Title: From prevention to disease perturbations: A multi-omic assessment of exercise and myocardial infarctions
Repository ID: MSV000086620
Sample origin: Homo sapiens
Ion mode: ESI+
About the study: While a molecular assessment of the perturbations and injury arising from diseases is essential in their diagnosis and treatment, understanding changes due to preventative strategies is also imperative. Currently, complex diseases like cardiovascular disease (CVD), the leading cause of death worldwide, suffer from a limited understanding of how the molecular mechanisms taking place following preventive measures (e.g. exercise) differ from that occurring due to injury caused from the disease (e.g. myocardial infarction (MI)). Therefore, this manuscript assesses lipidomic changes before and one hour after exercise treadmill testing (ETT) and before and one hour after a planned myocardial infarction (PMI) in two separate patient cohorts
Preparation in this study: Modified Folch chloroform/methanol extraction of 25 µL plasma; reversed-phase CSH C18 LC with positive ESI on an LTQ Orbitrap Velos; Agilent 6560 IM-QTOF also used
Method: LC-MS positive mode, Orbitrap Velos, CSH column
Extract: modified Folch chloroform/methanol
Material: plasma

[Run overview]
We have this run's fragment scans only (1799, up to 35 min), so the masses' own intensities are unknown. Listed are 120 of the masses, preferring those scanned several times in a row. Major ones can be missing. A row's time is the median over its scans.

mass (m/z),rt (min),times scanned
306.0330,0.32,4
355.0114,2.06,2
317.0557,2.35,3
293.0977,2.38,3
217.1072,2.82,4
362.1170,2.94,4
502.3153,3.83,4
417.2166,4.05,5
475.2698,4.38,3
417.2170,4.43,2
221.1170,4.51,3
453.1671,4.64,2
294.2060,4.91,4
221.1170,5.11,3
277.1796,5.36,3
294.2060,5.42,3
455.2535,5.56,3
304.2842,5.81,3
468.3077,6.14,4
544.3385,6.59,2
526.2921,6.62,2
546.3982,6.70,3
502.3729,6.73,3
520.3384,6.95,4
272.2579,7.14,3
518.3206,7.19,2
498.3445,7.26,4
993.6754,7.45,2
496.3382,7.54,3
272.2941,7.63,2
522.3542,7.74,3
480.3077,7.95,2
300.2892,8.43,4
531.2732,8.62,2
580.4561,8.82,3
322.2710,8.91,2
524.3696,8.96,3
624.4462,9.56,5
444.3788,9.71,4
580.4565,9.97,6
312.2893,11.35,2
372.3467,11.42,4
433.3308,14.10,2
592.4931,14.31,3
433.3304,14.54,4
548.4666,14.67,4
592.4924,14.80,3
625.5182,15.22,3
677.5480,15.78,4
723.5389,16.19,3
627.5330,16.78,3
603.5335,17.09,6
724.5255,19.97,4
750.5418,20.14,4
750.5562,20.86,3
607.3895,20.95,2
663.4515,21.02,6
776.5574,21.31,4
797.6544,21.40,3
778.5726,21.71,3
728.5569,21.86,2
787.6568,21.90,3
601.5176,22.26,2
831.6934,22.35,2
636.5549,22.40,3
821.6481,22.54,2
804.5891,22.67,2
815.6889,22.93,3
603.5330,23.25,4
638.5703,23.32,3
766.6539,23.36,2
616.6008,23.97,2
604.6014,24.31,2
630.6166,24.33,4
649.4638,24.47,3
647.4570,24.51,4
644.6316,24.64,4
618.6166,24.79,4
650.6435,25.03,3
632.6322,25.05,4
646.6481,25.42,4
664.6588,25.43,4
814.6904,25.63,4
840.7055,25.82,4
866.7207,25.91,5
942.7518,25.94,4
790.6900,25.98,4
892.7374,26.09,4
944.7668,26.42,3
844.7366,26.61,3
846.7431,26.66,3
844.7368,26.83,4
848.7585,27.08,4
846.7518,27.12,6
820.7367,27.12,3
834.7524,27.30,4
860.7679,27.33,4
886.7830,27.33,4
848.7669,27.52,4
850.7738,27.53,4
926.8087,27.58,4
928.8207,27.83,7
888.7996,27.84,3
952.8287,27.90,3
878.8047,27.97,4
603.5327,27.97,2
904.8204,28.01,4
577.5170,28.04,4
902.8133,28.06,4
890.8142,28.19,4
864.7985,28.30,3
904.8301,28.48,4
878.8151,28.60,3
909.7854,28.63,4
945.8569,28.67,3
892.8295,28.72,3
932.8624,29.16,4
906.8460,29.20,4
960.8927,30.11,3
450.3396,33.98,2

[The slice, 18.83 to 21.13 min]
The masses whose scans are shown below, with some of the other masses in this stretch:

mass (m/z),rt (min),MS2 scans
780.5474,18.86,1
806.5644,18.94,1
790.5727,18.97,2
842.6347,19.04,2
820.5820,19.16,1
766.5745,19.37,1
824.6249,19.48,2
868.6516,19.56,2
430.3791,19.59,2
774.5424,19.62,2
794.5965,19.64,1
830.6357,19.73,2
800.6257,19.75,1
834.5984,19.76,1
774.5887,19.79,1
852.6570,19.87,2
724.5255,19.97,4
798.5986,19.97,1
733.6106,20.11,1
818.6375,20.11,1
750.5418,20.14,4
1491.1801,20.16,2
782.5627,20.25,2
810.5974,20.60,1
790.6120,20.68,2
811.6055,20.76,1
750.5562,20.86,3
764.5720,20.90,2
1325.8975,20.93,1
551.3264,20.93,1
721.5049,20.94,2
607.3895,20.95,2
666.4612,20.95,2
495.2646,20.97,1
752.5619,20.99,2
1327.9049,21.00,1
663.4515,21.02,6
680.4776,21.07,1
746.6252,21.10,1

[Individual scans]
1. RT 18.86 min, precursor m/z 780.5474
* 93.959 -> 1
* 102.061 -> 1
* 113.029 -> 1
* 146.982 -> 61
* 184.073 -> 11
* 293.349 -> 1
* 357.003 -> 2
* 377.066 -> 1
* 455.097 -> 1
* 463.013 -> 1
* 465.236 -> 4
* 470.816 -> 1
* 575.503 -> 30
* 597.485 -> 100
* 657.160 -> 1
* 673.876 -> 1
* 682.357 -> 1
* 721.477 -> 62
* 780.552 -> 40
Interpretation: Likely formula C42H80NO8P ([M+Na]+, ion C42H80NNaO8P+). Class: Glycerophospholipids.
Assigned peaks: m/z 146.982 C2H5NaO4P+; m/z 465.236 C23H39NaO6P+; m/z 721.477 C39H71NaO8P+ (C3H9N lost); m/z 780.552 C42H80NNaO8P+ (precursor)

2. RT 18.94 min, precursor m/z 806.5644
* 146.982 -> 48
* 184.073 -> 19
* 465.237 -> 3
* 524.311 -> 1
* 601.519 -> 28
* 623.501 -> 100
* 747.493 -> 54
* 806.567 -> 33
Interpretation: Likely the lipid PC 36:3 (C44H82NO8P, [M+Na]+).
Assigned peaks: m/z 146.982 C2H5NaO4P+; m/z 601.519 C39H69O4+; m/z 747.493 C41H73NaO8P+ (C3H9N lost); m/z 806.567 C44H82NNaO8P+ (precursor)

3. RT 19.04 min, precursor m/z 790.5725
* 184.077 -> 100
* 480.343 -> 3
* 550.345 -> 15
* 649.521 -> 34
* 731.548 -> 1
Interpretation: Ion formula probably C46H81NO7P+.

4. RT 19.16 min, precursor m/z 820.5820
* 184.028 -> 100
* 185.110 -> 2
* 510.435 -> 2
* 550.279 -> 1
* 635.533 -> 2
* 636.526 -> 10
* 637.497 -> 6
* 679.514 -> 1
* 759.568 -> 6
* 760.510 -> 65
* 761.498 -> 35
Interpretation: Ion formula probably C47H83NO8P+.
Assigned peaks: m/z 184.028 C8H9O3P+•; m/z 759.568 C46H80O6P+ (CH3NO2 lost)

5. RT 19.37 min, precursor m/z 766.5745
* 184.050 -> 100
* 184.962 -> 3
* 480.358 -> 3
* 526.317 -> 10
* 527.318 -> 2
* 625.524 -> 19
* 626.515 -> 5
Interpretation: Ion formula probably C44H81NO7P+. A better scan would help confirm this.
Assigned peaks: m/z 626.515 C40H68NO4+

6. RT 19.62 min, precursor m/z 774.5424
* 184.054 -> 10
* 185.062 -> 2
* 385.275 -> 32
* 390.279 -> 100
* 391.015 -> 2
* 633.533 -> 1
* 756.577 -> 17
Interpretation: Ion formula probably C45H77NO7P+.
Assigned peaks: m/z 385.275 C25H37O3+; m/z 390.279 C27H36NO+

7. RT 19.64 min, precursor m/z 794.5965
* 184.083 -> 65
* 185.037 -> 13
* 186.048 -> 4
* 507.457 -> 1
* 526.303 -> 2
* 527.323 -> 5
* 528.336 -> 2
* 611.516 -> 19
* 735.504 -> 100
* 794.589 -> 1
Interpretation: Ion formula probably C46H83NO7P+. The selected precursor is its M+2 isotope peak.

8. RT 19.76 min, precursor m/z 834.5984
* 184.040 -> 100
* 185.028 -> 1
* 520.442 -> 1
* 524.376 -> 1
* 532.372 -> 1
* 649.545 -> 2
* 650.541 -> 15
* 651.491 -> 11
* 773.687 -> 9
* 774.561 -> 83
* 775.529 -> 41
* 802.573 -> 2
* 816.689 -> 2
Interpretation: Tentatively the lipid PC 40:6 (C48H84NO8P, [M+H]+). A better scan would help confirm this.
Assigned peaks: m/z 184.040 C11H6NO2+; m/z 775.529 C45H76O8P+ (C3H9N lost)

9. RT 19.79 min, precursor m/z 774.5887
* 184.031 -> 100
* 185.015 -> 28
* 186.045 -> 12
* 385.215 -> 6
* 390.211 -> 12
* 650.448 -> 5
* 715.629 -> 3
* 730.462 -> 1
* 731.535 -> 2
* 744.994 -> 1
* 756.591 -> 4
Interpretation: Ion formula probably C46H80NO8+.
Assigned peaks: m/z 385.215 C27H29O2+; m/z 390.211 C18H32NO8+

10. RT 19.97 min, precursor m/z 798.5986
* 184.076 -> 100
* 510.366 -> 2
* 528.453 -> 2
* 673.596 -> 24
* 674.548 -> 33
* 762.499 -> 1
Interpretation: Ion formula probably C45H85NO8P+.
Assigned peaks: m/z 184.076 C12H10NO+; m/z 674.548 C38H77NO6P+

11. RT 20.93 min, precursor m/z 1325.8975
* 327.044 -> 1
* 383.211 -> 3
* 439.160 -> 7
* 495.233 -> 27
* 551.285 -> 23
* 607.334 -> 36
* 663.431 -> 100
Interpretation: Ion formula probably C84H127O8P2+. Another ion of the same compound would help confirm this. Some main peaks are unassigned, so the spectrum may be mixed.

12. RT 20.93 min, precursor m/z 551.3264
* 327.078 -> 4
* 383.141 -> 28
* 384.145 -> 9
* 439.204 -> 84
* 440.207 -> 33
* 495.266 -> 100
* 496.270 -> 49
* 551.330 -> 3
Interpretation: Likely formula C34H47O4P ([M+H]+, ion C34H48O4P+). A better scan would help confirm this.
Candidates for C34H47O4P [M+H]+, with the chance of each: bis(2,4-ditert-butylphenyl) phenyl phosphate, CC(C)(C)c1ccc(OP(=O)(Oc2ccccc2)Oc2ccc(C(C)(C)C)cc2C(C)(C)C)c(C(C)(C)C)c1 17%; none of these 83%
Assigned peaks: m/z 383.141 C22H24O4P+; m/z 439.204 C26H32O4P+; m/z 495.266 C30H40O4P+ (C4H8 lost); m/z 551.330 C34H48O4P+ (precursor)

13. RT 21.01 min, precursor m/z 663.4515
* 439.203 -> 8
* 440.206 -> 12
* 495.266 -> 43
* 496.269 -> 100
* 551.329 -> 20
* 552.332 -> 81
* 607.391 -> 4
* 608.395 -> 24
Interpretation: [M+H]+ of C42H63O4P, probably Tris(2,4-di-tert-butylphenyl)phosphate, CC(C)(C)c1ccc(OP(=O)(Oc2ccc(C(C)(C)C)cc2C(C)(C)C)Oc2ccc(C(C)(C)C)cc2C(C)(C)C)c(C(C)(C)C)c1.

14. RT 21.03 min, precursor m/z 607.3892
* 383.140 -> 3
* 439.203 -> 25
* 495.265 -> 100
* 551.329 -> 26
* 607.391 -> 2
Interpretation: Likely formula C38H55O4P ([M+H]+, ion C38H56O4P+). Class: Organic phosphoric acids and derivatives.
Candidates for C38H55O4P [M+H]+, with the chance of each: CC(C)(C)c1ccc(OP(=O)(Oc2ccc(C(C)(C)C)cc2C(C)(C)C)Oc2ccc(C(C)(C)C)cc2C(C)(C)C)cc1 (in silico) 16%; (2-tert-butylphenyl) bis(2,4-ditert-butylphenyl) phosphate, CC(C)(C)c1ccc(OP(=O)(Oc2ccccc2C(C)(C)C)Oc2ccc(C(C)(C)C)cc2C(C)(C)C)c(C(C)(C)C)c1 4%; none of these 80%
Assigned peaks: m/z 439.203 C26H32O4P+; m/z 495.265 C30H40O4P+; m/z 551.329 C34H48O4P+ (C4H8 lost); m/z 607.391 C38H56O4P+ (precursor)

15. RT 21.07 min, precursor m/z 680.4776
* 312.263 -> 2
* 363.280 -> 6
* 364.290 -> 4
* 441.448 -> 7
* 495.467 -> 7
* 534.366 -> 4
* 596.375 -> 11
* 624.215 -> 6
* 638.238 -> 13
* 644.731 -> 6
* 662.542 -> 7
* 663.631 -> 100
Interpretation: Ion formula probably C42H67NO4P+. Another ion of the same compound would help confirm this. Some main peaks are unassigned, so the spectrum may be mixed.

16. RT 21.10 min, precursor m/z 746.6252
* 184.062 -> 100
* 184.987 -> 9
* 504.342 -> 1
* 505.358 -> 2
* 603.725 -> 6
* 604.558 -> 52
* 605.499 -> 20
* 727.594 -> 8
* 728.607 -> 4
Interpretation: Ion formula probably C42H86N2O6P+. The selected precursor is its M+1 isotope peak.

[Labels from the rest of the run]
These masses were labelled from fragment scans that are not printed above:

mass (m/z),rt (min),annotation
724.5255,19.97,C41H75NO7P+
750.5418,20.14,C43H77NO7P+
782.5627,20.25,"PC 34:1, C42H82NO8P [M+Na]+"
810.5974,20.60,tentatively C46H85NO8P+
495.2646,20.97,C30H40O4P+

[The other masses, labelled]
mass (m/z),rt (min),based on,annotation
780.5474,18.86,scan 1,probably C42H80NO8P [M+Na]+
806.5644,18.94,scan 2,"likely PC 36:3, C44H82NO8P [M+Na]+"
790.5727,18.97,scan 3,tentatively C46H81NO7P+
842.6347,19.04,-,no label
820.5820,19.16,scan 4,tentatively C47H83NO8P+
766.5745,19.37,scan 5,tentatively C44H81NO7P+
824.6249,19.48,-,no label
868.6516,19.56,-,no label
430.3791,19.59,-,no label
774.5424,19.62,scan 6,tentatively C45H77NO7P+
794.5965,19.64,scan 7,perhaps an isotope peak of C46H83NO7P+
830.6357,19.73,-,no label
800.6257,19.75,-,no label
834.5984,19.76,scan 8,"tentatively PC 40:6, C48H84NO8P [M+H]+"
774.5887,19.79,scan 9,tentatively C46H80NO8+
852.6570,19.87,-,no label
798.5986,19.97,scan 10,tentatively C45H85NO8P+
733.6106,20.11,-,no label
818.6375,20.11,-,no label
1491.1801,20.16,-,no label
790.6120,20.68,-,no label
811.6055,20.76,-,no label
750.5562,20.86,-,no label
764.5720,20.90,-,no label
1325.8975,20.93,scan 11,tentatively C84H127O8P2+ (the spectrum may be mixed)
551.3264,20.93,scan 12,probably C34H47O4P [M+H]+
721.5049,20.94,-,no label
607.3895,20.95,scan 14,probably C38H55O4P [M+H]+
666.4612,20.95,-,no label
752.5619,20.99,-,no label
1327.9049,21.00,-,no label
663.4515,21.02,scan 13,"likely Tris(2,4-di-tert-butylphenyl)phosphate, C42H63O4P [M+H]+, usually a lab contaminant"
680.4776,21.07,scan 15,tentatively C42H67NO4P+ (the spectrum may be mixed)
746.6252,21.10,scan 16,perhaps an isotope peak of C42H86N2O6P+